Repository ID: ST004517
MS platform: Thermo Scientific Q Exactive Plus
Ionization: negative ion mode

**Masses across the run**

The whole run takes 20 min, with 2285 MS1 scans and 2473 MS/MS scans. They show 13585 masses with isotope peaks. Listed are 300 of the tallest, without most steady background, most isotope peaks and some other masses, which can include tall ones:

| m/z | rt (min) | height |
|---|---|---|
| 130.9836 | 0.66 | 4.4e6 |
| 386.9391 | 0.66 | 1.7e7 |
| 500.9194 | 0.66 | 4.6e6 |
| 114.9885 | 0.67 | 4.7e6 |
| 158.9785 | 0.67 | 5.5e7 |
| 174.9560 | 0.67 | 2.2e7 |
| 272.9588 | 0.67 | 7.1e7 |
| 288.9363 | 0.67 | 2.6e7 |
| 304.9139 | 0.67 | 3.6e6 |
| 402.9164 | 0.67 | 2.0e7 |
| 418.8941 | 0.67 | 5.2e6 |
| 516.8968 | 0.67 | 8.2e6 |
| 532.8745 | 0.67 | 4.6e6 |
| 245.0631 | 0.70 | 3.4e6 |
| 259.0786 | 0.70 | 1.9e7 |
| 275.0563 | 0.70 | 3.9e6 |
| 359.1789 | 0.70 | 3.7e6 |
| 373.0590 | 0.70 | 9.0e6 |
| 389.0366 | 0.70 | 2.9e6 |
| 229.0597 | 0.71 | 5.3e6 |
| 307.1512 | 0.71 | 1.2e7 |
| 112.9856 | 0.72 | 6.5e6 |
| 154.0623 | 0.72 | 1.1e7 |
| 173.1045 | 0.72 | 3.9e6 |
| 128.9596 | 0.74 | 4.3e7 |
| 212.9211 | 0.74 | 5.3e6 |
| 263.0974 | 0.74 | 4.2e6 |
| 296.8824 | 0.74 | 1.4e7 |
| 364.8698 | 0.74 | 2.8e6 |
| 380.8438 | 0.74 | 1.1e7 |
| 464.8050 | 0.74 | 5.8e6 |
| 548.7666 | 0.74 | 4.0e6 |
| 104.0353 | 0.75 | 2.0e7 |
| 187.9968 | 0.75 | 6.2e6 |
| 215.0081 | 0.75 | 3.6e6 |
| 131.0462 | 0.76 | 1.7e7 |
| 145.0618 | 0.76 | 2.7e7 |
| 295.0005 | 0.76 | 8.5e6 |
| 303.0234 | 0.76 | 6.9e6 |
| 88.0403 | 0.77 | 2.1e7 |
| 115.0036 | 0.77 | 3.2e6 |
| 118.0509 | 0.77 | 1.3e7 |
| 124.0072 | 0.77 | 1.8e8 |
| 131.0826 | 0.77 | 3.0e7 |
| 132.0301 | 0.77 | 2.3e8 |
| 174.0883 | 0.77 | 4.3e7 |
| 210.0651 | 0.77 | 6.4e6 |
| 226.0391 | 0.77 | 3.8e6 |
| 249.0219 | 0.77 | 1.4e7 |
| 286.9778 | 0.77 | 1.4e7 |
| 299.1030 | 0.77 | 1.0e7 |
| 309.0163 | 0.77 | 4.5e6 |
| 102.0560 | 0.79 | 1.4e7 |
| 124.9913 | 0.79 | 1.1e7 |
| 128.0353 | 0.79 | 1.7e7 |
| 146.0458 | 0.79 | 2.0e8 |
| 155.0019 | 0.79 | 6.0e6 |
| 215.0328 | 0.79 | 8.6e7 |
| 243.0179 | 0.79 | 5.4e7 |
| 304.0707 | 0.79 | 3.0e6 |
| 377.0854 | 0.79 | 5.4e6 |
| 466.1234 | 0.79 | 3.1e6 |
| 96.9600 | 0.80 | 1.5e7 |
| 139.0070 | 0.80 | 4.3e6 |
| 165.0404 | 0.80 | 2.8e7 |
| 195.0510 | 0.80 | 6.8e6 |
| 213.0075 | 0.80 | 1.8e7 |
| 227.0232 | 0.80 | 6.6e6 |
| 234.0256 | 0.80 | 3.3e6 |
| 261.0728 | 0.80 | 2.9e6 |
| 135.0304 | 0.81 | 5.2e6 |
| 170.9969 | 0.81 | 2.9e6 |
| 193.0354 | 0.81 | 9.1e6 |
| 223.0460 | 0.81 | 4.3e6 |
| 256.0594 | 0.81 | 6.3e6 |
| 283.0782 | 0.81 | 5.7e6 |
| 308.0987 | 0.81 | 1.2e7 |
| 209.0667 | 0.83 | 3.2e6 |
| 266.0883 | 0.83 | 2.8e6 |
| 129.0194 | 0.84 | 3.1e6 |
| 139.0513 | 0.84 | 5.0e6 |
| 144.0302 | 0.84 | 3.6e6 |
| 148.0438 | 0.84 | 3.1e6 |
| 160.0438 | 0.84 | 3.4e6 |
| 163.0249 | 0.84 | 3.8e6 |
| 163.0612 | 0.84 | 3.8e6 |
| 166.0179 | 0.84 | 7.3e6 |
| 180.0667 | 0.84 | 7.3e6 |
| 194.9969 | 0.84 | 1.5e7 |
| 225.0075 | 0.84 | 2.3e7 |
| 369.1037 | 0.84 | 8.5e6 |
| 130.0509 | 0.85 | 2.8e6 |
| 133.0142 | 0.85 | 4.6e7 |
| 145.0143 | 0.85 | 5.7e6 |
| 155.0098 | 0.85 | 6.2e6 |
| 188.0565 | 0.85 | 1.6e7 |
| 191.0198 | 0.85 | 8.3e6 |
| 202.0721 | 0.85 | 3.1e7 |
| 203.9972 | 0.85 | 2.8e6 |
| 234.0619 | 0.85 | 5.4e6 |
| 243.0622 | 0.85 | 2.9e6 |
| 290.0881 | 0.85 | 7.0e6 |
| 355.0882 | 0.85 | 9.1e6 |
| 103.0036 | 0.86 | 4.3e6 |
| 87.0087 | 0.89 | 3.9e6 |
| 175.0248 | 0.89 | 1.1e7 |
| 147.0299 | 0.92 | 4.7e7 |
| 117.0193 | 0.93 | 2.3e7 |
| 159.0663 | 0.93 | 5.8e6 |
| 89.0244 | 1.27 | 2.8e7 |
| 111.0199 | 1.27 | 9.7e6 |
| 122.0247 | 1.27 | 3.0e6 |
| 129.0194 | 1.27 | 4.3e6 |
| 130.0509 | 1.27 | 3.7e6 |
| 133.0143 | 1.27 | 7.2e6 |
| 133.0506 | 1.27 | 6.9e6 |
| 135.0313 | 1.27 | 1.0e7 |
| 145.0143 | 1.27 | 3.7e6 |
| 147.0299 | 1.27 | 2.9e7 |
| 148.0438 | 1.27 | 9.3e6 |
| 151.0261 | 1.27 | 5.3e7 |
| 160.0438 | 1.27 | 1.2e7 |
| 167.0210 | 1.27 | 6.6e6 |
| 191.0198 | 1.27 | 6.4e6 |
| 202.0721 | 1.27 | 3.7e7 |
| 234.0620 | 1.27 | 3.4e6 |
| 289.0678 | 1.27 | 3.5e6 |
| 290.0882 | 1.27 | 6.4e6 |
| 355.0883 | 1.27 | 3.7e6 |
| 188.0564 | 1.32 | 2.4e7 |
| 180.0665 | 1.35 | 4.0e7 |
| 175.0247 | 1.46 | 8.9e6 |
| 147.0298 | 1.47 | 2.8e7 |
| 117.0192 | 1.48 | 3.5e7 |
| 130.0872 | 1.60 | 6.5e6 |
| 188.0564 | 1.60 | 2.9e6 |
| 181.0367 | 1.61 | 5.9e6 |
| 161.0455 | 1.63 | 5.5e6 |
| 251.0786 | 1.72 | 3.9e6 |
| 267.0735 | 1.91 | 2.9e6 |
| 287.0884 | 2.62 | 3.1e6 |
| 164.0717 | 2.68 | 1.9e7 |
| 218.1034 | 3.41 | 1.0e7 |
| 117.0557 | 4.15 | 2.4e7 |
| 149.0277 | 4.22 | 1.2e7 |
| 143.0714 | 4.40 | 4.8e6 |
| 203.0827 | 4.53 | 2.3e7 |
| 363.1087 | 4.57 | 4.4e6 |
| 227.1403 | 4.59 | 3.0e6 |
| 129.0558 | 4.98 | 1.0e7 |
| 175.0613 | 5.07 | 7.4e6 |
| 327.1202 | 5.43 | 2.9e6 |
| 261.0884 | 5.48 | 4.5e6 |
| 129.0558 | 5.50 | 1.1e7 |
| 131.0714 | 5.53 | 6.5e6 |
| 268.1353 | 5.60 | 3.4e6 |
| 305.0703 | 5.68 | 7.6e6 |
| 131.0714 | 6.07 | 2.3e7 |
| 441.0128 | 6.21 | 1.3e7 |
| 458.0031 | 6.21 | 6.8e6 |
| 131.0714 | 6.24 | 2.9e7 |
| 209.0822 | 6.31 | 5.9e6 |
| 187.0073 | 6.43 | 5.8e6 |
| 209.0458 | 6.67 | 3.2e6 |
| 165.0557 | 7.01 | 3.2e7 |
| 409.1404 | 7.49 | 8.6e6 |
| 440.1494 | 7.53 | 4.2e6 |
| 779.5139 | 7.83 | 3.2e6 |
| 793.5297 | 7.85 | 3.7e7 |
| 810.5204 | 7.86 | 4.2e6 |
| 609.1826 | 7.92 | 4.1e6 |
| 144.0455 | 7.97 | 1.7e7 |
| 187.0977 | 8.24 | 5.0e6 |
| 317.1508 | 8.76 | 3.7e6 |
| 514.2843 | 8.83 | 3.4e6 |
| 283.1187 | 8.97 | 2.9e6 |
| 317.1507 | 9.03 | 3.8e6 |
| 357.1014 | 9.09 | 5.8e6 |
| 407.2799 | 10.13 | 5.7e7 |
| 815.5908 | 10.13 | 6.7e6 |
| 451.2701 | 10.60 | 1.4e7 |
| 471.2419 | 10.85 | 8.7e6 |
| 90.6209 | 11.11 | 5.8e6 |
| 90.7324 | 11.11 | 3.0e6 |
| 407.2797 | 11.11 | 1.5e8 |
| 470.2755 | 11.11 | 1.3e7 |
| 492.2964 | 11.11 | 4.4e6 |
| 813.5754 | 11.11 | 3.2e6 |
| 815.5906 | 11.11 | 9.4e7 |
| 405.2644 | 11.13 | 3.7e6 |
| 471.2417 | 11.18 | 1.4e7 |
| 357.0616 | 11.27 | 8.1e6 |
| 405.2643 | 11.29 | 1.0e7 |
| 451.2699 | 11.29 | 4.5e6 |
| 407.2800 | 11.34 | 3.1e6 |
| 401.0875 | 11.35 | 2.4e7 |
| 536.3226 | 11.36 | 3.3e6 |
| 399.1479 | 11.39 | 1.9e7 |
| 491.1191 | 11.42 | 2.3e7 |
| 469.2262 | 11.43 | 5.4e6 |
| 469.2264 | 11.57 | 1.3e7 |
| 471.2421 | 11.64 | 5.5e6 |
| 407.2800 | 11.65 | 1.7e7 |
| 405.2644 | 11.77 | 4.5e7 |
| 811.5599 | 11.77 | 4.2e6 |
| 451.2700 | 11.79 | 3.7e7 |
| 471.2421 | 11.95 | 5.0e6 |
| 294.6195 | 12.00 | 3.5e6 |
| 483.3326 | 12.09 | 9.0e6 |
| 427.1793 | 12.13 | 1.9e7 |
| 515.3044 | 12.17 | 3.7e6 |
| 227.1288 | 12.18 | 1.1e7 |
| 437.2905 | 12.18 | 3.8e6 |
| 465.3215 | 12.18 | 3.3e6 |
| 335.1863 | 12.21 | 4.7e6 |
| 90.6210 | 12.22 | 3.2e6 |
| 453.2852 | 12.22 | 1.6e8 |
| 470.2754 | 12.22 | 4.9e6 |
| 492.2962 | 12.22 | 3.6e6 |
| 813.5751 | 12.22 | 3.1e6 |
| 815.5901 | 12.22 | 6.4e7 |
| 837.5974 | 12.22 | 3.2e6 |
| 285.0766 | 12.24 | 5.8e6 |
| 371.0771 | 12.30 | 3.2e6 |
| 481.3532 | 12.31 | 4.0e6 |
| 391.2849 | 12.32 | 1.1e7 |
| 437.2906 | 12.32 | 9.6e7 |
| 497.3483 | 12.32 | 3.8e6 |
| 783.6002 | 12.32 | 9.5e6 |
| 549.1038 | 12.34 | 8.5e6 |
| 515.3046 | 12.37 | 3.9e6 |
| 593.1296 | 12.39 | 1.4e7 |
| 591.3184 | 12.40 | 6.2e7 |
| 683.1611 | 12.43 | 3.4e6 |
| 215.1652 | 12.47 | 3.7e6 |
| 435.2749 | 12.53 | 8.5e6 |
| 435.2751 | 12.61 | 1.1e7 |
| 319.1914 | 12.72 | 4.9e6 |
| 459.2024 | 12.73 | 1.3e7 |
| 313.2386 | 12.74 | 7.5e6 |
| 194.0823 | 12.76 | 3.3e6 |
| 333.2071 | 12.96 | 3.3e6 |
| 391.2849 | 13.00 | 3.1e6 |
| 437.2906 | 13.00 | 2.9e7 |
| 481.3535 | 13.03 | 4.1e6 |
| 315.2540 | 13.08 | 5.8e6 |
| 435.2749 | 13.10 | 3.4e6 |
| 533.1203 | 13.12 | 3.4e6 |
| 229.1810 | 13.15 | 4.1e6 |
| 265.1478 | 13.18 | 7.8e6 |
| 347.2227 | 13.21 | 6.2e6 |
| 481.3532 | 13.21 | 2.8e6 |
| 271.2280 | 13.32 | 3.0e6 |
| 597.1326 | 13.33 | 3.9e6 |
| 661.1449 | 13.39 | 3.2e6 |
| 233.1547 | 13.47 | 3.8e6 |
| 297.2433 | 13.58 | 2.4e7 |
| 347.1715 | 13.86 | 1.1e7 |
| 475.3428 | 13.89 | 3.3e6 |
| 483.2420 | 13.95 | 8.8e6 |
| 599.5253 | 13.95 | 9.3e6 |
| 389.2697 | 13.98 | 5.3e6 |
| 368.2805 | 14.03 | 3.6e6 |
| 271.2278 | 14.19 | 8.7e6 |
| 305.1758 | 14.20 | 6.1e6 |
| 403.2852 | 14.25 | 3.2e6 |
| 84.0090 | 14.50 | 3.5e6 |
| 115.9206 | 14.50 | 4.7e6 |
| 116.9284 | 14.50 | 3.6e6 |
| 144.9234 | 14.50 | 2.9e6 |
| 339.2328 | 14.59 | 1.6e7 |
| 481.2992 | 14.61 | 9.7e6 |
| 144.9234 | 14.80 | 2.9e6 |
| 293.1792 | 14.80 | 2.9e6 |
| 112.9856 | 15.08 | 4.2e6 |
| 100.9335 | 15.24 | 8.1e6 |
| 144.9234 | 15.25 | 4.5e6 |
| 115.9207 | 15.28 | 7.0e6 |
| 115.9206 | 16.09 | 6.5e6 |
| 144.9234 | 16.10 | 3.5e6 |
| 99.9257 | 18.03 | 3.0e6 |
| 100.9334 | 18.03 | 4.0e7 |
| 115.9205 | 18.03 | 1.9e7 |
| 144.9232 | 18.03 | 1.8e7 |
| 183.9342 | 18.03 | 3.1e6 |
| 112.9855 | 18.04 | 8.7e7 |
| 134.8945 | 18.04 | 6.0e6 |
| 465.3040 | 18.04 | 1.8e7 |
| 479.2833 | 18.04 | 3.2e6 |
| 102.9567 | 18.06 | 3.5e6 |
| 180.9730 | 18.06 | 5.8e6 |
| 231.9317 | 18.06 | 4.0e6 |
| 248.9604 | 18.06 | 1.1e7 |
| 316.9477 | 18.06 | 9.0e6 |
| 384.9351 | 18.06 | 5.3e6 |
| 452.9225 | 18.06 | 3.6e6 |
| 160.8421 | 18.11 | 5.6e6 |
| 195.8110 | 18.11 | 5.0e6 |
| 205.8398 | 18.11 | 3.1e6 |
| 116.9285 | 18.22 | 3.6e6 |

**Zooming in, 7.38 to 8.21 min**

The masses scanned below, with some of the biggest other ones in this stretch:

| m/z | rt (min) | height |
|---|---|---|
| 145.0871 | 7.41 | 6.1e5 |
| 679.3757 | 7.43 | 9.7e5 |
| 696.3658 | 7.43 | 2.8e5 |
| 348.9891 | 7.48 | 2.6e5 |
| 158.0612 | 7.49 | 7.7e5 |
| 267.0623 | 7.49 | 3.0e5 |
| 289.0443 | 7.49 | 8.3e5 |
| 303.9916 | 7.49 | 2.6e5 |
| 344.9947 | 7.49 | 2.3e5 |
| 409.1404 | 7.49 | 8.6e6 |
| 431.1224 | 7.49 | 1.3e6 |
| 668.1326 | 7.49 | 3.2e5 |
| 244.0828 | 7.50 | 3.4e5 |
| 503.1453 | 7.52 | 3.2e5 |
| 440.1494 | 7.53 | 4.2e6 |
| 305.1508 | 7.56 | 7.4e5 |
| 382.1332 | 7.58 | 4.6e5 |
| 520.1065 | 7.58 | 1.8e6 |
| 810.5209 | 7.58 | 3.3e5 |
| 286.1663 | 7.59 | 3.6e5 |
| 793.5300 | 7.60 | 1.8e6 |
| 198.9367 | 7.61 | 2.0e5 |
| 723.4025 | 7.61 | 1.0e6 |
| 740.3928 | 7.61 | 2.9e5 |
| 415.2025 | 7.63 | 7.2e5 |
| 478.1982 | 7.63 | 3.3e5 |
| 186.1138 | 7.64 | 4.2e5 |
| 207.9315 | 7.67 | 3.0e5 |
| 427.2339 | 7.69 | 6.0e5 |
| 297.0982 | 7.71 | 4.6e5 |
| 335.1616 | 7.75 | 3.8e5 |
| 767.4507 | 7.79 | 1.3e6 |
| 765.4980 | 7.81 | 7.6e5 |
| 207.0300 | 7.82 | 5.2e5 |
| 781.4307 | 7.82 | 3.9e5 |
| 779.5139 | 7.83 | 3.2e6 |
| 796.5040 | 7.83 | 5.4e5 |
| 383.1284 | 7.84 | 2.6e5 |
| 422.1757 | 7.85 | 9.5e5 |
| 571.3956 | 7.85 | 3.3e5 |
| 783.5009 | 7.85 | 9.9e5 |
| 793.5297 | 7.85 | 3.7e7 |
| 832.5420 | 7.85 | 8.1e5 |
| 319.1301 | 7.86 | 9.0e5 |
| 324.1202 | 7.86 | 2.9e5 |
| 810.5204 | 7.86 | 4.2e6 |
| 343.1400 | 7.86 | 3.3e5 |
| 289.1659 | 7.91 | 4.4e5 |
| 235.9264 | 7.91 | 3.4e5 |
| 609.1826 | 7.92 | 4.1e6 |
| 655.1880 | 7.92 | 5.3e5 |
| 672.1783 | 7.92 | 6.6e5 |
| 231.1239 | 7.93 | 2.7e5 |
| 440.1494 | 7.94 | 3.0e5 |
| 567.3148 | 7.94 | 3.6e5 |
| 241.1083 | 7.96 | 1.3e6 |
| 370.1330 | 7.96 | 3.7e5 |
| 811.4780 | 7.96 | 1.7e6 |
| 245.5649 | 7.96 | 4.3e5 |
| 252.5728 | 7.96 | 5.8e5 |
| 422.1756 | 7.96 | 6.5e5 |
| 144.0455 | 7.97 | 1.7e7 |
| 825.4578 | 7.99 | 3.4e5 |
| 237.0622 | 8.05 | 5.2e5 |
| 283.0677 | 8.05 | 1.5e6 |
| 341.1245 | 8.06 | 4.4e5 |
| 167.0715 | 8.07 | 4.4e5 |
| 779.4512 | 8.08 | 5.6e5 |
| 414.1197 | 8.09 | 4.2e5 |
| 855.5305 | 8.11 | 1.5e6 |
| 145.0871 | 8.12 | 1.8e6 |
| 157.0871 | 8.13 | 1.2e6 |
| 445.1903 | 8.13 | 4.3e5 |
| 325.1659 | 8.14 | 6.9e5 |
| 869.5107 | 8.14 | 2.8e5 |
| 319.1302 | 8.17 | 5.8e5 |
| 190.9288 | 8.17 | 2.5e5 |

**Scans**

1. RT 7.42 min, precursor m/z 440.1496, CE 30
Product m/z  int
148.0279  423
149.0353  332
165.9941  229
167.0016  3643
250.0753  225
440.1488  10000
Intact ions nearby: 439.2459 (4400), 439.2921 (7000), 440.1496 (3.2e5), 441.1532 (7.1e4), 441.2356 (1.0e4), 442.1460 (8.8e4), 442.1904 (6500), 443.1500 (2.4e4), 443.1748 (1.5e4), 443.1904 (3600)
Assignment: Tentatively O=c1[nH]c2cc(O)ccc2n1CCCN1CCC(n2c(=O)[nH]c3cc(Cl)ccc32)CC1 or a related isomer (C22H24ClN5O3, [M-H]-).
Fragment ions:
148.0279 C4H7ClN3O-
149.0353 C7H5N2O2-
167.0016 C7H4ClN2O-
250.0753 C12H13ClN3O-
440.1488 precursor
Chance of each structure for C22H24ClN5O3 [M-H]-:
O=c1[nH]c2cc(O)ccc2n1CCCN1CCC(n2c(=O)[nH]c3cc(Cl)ccc32)CC1 0.12
O=c1[nH]c2cccc(O)c2n1CCCN1CCC(n2c(=O)[nH]c3cc(Cl)ccc32)CC1 0.12
O=c1[nH]c2ccc(O)cc2n1CCCN1CCC(n2c(=O)[nH]c3cc(Cl)ccc32)CC1 0.07
O=c1[nH]c2c(O)cccc2n1CCCN1CCC(n2c(=O)[nH]c3cc(Cl)ccc32)CC1 0.05
none of these 0.64

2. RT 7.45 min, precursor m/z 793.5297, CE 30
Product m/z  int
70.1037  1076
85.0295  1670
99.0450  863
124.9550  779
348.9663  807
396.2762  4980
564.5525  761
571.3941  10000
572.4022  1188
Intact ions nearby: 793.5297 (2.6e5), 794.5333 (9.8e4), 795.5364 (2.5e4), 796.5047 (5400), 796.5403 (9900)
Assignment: Not annotated.

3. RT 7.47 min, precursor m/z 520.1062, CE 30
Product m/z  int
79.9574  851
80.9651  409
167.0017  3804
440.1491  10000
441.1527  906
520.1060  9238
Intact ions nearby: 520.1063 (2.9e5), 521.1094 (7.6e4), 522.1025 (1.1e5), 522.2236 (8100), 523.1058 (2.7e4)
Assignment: Best ion formula, uncertain: C22H23ClN5O6S-.
Fragment ions:
80.9651 HO3S-
440.1491 C22H23ClN5O3-
520.1060 precursor
Chance of each structure for C22H24ClN5O6S [M-H]-:
O=c1[nH]c2cc(OS(=O)(=O)O)ccc2n1CCCN1CCC(n2c(=O)[nH]c3cc(Cl)ccc32)CC1 (in silico) 0.14
none of these 0.86

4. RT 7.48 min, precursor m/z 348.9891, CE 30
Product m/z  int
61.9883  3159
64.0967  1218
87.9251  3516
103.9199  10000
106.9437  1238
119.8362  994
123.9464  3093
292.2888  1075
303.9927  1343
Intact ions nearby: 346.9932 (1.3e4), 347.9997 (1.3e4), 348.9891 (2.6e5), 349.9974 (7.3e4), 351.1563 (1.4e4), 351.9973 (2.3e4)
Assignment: Reads as inorganic or metal-containing ion.

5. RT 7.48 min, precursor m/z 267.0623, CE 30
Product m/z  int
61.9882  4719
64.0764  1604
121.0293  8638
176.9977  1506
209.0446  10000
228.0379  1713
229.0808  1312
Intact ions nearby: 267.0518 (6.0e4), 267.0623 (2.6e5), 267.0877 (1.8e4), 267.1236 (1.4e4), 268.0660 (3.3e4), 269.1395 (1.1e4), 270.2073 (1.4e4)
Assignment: Best ion formula, uncertain: C11H11N2O6-.
Fragment ions:
121.0293 C7H5O2-
209.0446 C10H9O5-
228.0379 C8H8N2O6-•

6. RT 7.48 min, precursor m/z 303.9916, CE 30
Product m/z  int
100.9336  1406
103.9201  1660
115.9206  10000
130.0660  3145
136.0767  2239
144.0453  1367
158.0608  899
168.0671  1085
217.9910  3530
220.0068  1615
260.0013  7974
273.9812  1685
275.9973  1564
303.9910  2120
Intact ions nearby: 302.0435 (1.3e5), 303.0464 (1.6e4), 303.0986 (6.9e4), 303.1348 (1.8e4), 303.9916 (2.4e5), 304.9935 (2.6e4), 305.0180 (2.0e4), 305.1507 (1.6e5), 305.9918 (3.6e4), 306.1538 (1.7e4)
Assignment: Mass differences fit CO to 275.9973, CH2O to 273.9812, CO2 to 260.0013, C3H2O3 to 217.9910.

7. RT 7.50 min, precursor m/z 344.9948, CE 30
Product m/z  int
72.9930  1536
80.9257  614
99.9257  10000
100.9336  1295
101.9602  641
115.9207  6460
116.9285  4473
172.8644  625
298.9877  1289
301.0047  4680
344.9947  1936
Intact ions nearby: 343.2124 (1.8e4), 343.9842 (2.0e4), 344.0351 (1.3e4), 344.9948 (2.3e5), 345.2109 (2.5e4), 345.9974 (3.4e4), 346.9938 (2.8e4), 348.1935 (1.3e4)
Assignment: Reads as inorganic or metal-containing ion.

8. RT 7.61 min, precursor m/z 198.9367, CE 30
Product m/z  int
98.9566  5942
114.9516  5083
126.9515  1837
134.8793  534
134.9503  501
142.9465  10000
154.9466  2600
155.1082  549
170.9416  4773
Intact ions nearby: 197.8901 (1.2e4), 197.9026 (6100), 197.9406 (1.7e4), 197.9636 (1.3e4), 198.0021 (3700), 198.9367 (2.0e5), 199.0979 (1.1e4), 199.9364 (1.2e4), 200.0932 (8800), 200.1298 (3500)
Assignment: Reads as inorganic or metal-containing ion.

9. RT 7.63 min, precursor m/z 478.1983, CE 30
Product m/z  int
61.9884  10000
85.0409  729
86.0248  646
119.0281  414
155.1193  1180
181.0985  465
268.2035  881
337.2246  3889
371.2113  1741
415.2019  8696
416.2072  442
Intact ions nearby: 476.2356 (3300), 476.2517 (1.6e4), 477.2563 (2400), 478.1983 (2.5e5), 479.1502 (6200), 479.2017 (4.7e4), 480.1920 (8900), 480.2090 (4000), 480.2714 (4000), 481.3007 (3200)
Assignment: Candidate ion formulas, none certain: C20H37N3O4PS2-, score 0.15.

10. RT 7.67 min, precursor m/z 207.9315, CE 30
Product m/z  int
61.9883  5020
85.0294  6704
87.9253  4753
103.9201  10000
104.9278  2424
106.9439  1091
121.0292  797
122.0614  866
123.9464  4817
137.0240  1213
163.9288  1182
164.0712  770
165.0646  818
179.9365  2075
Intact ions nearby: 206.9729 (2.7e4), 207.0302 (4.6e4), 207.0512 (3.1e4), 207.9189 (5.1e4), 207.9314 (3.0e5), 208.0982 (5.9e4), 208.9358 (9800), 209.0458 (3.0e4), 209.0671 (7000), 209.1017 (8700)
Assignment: Reads as inorganic or metal-containing ion.

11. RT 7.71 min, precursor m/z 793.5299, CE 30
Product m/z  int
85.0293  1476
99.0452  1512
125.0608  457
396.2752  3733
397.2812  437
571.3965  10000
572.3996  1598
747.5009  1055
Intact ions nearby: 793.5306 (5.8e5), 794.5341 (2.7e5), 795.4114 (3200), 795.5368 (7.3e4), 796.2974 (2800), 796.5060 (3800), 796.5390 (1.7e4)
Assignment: Not annotated.

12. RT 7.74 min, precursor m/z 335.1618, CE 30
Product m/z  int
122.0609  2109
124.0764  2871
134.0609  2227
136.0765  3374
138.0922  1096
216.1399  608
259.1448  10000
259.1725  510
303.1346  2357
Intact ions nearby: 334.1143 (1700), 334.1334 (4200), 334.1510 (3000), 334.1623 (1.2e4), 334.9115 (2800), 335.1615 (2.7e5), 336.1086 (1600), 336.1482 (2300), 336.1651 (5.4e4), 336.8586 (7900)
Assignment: Ion C17H23N2O5-, likely [M-H]- of C17H24N2O5; structure open.
Fragment ions:
122.0609 C7H8NO-
124.0764 C7H10NO-
134.0609 C8H8NO-
136.0765 C8H10NO-
138.0922 C8H12NO-
216.1399 C14H18NO-
259.1448 C15H19N2O2-
303.1346 C16H19N2O4-

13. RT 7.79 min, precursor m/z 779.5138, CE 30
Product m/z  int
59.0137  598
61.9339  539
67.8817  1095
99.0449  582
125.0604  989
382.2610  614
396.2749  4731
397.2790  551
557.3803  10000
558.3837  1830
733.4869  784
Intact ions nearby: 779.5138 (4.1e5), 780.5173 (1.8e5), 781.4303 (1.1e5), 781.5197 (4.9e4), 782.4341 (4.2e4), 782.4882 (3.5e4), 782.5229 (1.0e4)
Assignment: No annotation.

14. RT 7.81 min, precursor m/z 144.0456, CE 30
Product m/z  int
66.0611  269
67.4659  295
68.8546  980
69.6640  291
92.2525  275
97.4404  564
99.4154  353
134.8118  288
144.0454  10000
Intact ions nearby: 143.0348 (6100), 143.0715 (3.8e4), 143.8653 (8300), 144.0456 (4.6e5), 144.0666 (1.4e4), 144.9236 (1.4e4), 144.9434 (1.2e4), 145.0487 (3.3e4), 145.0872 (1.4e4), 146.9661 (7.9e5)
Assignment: Best ion formula, uncertain: C9H6NO-. A better scan would help confirm this.

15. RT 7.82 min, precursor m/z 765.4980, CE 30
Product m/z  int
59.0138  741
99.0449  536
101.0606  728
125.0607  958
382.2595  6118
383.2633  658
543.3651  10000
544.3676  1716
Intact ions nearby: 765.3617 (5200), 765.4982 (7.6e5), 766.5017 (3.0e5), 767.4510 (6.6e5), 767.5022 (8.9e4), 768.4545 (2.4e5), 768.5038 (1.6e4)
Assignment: Unassigned.

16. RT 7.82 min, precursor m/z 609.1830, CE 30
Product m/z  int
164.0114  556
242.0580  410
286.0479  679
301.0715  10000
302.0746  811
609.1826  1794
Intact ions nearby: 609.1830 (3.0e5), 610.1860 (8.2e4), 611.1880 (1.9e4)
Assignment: Tentatively Hesperidin, COc1ccc(C2CC(=O)c3c(O)cc(OC4OC(COC5OC(C)C(O)C(O)C5O)C(O)C(O)C4O)cc3O2)cc1O or a related isomer (C28H34O15, [M-H]-). Class: Flavonoids.
Fragment ions:
301.0715 C16H13O6-
609.1826 precursor

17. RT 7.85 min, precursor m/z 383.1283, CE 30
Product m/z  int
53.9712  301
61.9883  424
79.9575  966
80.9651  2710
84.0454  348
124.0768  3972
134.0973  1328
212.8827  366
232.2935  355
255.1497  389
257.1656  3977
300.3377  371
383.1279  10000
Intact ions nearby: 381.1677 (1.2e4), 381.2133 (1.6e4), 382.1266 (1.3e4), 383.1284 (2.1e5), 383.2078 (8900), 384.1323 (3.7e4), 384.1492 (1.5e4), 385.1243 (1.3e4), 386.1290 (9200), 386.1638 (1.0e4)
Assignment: Candidate ion formulas, none certain: C17H23N2O6S-, score 0.87. Under C17H23N2O6S-: assigned product ions: 257.1656 C16H21N2O-, 255.1497 C16H19N2O-, 134.0973 C9H12N-, 124.0768 C7H10NO-, 84.0454 C4H6NO-, 80.9651 HO3S-.

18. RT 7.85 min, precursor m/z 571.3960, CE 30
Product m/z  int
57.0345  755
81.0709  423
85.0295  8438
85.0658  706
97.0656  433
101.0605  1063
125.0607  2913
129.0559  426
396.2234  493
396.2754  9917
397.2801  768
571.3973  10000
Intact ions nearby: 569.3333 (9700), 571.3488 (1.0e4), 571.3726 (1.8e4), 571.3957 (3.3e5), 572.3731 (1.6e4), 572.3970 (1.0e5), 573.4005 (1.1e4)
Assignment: Best ion formula, uncertain: C30H55N2O8-.
Fragment ions:
57.0345 C3H5O-
81.0709 C6H9-
85.0295 C4H5O2-
85.0658 C5H9O-
97.0656 C6H9O-
101.0605 C5H9O2-
125.0607 C7H9O2-
129.0559 C6H9O3-
396.2754 C22H38NO5-
571.3973 precursor

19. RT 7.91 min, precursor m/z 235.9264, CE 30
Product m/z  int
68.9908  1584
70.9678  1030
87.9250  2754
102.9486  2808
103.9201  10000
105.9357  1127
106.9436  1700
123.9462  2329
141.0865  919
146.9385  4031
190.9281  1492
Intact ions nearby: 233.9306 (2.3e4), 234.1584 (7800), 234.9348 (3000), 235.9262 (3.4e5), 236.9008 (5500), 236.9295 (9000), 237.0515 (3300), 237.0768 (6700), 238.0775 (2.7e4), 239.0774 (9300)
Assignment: Reads as inorganic or metal-containing ion.

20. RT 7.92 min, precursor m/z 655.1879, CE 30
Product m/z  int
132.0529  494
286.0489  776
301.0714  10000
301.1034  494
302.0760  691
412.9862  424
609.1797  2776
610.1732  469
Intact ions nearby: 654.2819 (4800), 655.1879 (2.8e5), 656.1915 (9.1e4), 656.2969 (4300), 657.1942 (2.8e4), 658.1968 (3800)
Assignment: Appears at about the same time as scan 16, and together they fit one molecule, C28H34O15, as [M-H]- there and [M+HCOO]- here. That would make the ion C29H35O17-.
Fragment ions:
301.0714 C16H13O6-
609.1797 C28H33O15-

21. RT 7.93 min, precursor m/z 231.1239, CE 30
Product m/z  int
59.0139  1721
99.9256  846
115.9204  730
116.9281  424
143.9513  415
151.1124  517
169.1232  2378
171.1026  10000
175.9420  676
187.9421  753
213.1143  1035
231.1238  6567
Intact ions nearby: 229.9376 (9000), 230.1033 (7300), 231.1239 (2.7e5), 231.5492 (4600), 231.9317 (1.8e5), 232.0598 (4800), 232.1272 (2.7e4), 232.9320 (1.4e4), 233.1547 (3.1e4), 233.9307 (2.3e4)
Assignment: Candidate ion formulas, none certain: C11H19O5-, score 0.95. Top candidate: [M-H]- of C11H20O5. Under C11H19O5-: fragment formulas: 171.1026 C9H15O3-, 169.1232 C10H17O2-, 151.1124 C10H15O-, 59.0139 C2H3O2-. Mass differences fit C2H4O2 to 171.1026.

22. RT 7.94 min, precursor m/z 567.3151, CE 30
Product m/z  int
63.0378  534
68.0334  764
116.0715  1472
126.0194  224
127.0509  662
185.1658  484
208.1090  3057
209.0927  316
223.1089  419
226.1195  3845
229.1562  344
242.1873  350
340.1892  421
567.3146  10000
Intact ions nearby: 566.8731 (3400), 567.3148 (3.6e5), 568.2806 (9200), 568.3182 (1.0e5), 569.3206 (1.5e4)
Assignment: Ion C26H43N6O8-, likely [M-H]- of C26H44N6O8; structure open. Class: Polypeptides.
Fragment ions:
116.0715 C5H10NO2-
126.0194 C5H4NO3-
127.0509 C5H7N2O2-
185.1658 C10H21N2O-
208.1090 C10H14N3O2-
209.0927 C10H13N2O3-
223.1089 C11H15N2O3-
226.1195 C10H16N3O3-
229.1562 C11H21N2O3-
242.1873 C12H24N3O2-
567.3146 precursor

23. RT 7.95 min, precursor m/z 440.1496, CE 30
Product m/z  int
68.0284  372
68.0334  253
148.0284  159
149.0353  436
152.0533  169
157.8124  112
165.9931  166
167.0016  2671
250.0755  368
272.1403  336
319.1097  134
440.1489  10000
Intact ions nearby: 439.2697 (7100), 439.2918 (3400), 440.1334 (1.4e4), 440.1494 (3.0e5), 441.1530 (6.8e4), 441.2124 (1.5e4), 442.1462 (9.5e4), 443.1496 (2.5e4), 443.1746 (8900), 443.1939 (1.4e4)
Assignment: Tentatively O=c1[nH]c2cc(O)ccc2n1CCCN1CCC(n2c(=O)[nH]c3cc(Cl)ccc32)CC1 or a related isomer (C22H24ClN5O3, [M-H]-).
Fragment ions:
148.0284 C4H7ClN3O-
149.0353 C7H5N2O2-
167.0016 C7H4ClN2O-
250.0755 C12H13ClN3O-
272.1403 C15H18N3O2-
319.1097 C18H20ClO3-
440.1489 precursor
Chance of each structure for C22H24ClN5O3 [M-H]-:
O=c1[nH]c2cc(O)ccc2n1CCCN1CCC(n2c(=O)[nH]c3cc(Cl)ccc32)CC1 0.12
O=c1[nH]c2cccc(O)c2n1CCCN1CCC(n2c(=O)[nH]c3cc(Cl)ccc32)CC1 0.12
O=c1[nH]c2ccc(O)cc2n1CCCN1CCC(n2c(=O)[nH]c3cc(Cl)ccc32)CC1 0.07
O=c1[nH]c2c(O)cccc2n1CCCN1CCC(n2c(=O)[nH]c3cc(Cl)ccc32)CC1 0.05
none of these 0.64

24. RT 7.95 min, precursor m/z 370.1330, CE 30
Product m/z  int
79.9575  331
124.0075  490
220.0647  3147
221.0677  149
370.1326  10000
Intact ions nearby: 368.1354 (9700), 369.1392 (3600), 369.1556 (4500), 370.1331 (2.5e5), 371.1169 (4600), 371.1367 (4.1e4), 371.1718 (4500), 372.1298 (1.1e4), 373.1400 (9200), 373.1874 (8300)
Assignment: Candidate ion formulas, none certain: C17H24NO6S-, score 0.79. Top candidate: [M-H]- of C17H25NO6S. Under C17H24NO6S-: assigned ions: 220.0647 C8H14NO4S-, 124.0075 C2H6NO3S-.

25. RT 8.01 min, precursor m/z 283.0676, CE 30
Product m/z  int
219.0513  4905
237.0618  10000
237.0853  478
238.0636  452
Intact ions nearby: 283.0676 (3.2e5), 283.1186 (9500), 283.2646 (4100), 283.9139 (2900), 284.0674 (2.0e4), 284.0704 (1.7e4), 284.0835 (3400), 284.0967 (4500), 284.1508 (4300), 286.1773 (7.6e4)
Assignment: Candidate ion formulas, none certain: C9H15O10-, score 0.84. Under C9H15O10-: assigned product ions: 237.0618 C8H13O8-, 219.0513 C8H11O7-. Mass differences fit CH2O2 to 237.0618, CH2O2 + H2O to 219.0513.

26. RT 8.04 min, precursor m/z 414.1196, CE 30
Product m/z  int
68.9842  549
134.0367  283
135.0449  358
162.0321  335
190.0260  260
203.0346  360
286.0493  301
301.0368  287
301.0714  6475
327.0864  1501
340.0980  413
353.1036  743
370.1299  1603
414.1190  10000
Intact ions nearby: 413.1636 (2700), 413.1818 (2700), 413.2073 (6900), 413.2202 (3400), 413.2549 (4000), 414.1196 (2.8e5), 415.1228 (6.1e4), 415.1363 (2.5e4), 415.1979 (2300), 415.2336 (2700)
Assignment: Best ion formula, uncertain: C21H20NO8-.
Fragment ions:
135.0449 C8H7O2-
203.0346 C11H7O4-
301.0714 C16H13O6-
327.0864 C18H15O6-
353.1036 C20H17O6-
370.1299 C20H20NO6-
414.1190 precursor
Chance of each structure for C21H21NO8 [M-H]-:
CC(=O)c1c(O)c(C)c(O)c2c1OC1=CC(=O)C(=C(C)NCCC(=O)O)C(=O)C12C 0.20
none of these 0.80

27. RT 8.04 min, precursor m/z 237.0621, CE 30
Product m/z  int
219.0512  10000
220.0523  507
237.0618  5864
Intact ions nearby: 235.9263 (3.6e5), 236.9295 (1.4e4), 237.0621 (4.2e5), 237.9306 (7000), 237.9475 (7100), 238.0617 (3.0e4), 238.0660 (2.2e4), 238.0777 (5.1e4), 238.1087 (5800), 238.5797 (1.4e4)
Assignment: Candidate ion formulas, none certain: C8H13O8-, score 0.84; C9H17O3S2-, score 0.13. Top candidate: [M-H]- of C8H14O8. Mass differences fit H2O to 219.0512.

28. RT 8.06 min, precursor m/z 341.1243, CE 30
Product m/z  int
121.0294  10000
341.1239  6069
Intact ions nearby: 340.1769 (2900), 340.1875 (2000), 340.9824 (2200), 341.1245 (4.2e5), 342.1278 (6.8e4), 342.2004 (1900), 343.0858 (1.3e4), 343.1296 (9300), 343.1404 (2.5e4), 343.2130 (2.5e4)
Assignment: Ion C16H21O8-, likely [M-H]- of C16H22O8; structure open.
Fragment ions:
121.0294 C7H5O2-
341.1239 precursor
Chance of each structure for C16H22O8 [M-H]-:
O=C(O)c1ccc(C(=O)OCCOCCOCCOCCO)cc1 (in silico) 0.15
bis[2-(2-hydroxyethoxy)ethyl] benzene-1,4-dicarboxylate, O=C(OCCOCCO)c1ccc(C(=O)OCCOCCO)cc1 0.05
O=C(O)c1cccc(C(=O)OCCOCCOCCOCCO)c1 (in silico) 0.03
none of these 0.77

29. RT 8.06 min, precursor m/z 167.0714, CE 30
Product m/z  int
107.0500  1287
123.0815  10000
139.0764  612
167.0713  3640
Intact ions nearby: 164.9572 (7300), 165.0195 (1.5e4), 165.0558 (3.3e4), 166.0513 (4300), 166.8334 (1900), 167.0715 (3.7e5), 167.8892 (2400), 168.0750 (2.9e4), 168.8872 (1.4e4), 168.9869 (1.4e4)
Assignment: Composition C9H11O3-; not identified further.
Fragment ions:
107.0500 C7H7O-
123.0815 C8H11O-
139.0764 C8H11O2-
167.0713 precursor

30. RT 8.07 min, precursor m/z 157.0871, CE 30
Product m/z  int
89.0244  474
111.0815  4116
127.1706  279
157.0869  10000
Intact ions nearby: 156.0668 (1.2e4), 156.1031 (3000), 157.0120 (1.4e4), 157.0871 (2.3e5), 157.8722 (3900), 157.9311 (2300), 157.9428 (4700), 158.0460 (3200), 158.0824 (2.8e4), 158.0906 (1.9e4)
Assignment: Composition C8H13O3-; not identified further.
Fragment ions:
89.0244 C3H5O3-
111.0815 C7H11O-
157.0869 precursor

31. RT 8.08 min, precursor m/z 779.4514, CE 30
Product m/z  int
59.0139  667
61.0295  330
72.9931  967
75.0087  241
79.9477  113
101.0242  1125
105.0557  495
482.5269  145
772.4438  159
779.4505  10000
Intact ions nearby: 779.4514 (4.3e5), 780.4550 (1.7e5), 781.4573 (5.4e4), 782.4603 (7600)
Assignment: No annotation.

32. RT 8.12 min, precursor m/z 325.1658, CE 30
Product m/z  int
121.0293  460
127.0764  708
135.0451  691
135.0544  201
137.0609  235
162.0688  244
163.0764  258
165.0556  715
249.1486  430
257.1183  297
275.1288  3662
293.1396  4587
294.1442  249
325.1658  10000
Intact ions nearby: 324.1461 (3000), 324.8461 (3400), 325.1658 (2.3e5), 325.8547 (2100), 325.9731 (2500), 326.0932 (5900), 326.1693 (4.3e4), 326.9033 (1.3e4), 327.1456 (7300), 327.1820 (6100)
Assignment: Ion C17H25O6-, likely [M-H]- of C17H26O6; structure open.
Fragment ions:
121.0293 C7H5O2-
127.0764 C7H11O2-
135.0451 C8H7O2-
137.0609 C8H9O2-
163.0764 C10H11O2-
165.0556 C9H9O3-
249.1486 C15H21O3-
257.1183 C16H17O3-
275.1288 C16H19O4-
293.1396 C16H21O5-
325.1658 precursor

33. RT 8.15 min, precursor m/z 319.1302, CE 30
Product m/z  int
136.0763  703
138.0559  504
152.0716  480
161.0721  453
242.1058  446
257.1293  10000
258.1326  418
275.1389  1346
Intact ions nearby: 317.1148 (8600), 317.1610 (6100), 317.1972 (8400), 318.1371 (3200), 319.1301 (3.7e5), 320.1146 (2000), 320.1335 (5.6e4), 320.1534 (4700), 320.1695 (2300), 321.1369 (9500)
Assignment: Ion C16H19N2O5-, likely [M-H]- of C16H20N2O5; structure open.
Fragment ions:
136.0763 C8H10NO-
138.0559 C7H8NO2-
152.0716 C8H10NO2-
161.0721 C9H9N2O-
257.1293 C15H17N2O2-
275.1389 C15H19N2O3-

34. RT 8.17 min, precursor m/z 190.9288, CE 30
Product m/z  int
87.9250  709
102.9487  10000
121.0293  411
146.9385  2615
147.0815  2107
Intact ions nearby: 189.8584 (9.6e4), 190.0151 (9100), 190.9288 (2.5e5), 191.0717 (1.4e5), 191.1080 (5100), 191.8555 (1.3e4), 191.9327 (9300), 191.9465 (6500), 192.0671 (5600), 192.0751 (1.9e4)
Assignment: Reads as inorganic or metal-containing ion.

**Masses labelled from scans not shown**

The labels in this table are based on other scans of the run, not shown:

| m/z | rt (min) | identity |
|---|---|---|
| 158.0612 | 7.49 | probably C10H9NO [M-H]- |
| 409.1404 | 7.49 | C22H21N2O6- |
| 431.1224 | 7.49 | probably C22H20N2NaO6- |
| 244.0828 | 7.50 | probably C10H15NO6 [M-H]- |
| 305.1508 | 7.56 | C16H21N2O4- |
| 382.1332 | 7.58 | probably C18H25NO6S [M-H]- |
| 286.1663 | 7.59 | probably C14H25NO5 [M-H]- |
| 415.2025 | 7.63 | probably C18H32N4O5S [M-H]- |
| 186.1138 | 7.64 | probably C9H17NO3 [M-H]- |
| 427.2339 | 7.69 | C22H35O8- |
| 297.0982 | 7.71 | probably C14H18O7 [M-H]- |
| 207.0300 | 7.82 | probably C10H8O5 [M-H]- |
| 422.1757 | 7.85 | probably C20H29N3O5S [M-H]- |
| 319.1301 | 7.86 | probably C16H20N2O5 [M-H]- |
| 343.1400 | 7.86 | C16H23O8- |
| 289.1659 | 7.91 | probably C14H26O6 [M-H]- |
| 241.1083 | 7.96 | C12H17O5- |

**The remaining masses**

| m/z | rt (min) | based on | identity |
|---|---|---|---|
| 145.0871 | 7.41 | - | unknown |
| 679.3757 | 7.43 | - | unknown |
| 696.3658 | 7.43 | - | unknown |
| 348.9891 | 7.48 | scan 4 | probably an inorganic or metal-containing ion |
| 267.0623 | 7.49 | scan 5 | tentatively C11H11N2O6- |
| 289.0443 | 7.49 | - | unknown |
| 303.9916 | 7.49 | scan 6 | unknown |
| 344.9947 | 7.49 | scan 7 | probably an inorganic or metal-containing ion |
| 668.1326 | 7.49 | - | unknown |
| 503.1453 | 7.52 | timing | probably [M+NO3]- of the molecule that gives 440.1494 (C22H24ClN5O3) |
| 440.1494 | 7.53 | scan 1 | tentatively O=c1[nH]c2cc(O)ccc2n1CCCN1CCC(n2c(=O)[nH]c3cc(Cl)ccc32)CC1 or an isomer, C22H24ClN5O3 [M-H]- |
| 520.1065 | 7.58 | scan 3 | tentatively C22H23ClN5O6S- |
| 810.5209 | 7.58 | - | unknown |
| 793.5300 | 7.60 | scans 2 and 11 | unknown |
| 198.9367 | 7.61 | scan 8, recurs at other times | probably an inorganic or metal-containing ion (perhaps background, or a peak's tail) |
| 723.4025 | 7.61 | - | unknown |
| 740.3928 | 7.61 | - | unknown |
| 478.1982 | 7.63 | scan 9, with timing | probably [M+NO3]- of the molecule that gives 415.2025 (C18H32N4O5S) |
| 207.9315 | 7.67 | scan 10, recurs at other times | probably an inorganic or metal-containing ion (perhaps background, or a peak's tail) |
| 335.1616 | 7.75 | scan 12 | probably C17H24N2O5 [M-H]- |
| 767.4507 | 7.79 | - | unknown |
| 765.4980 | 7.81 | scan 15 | unknown |
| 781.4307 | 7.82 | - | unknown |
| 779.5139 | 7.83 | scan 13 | unknown |
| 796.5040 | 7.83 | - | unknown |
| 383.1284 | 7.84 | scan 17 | unknown |
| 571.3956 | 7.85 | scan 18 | tentatively C30H55N2O8- |
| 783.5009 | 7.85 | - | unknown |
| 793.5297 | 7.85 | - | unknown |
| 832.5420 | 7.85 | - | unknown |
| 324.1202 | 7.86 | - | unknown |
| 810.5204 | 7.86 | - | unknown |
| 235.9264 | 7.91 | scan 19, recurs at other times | probably an inorganic or metal-containing ion (perhaps background, or a peak's tail) |
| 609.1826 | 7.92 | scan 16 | tentatively Hesperidin or an isomer, C28H34O15 [M-H]- |
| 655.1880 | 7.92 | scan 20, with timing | probably [M+HCOO]- of the molecule that gives 609.1826 (tentatively Hesperidin or an isomer) |
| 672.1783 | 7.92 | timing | probably [M+NO3]- of the molecule that gives 609.1826 (tentatively Hesperidin or an isomer) |
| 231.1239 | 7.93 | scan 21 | unknown |
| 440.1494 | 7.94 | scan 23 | tentatively O=c1[nH]c2cc(O)ccc2n1CCCN1CCC(n2c(=O)[nH]c3cc(Cl)ccc32)CC1 or an isomer, C22H24ClN5O3 [M-H]- |
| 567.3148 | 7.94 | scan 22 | probably C26H44N6O8 [M-H]- |
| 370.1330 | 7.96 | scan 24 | unknown |
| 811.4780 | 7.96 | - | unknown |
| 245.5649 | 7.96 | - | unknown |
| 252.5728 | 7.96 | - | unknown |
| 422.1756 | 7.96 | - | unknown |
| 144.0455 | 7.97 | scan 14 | tentatively C9H6NO- |
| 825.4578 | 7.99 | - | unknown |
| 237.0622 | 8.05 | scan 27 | unknown |
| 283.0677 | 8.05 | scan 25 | unknown |
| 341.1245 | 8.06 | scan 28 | probably C16H22O8 [M-H]- |
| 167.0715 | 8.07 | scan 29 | C9H11O3- |
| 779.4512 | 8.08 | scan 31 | unknown |
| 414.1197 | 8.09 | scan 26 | tentatively C21H20NO8- |
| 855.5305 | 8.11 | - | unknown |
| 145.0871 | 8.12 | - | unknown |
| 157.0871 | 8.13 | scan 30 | C8H13O3- |
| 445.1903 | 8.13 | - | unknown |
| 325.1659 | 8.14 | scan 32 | probably C17H26O6 [M-H]- |
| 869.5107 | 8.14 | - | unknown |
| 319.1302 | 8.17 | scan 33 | probably C16H20N2O5 [M-H]- |
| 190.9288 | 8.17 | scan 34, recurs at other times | probably an inorganic or metal-containing ion (perhaps background, or a peak's tail) |

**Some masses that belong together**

- At 7.53 min, 2 masses probably come from one molecule, tentatively O=c1[nH]c2cc(O)ccc2n1CCCN1CCC(n2c(=O)[nH]c3cc(Cl)ccc32)CC1 or an isomer (C22H24ClN5O3): 440.1494 [M-H]- and 503.1453 [M+NO3]-.
- At 7.63 min, 2 masses probably come from one molecule, C18H32N4O5S: 415.2025 [M-H]- and 478.1982 [M+NO3]-.
- At 7.92 min, 3 masses probably come from one molecule, tentatively Hesperidin or an isomer (C28H34O15): 609.1826 [M-H]-, 655.1880 [M+HCOO]- and 672.1783 [M+NO3]-.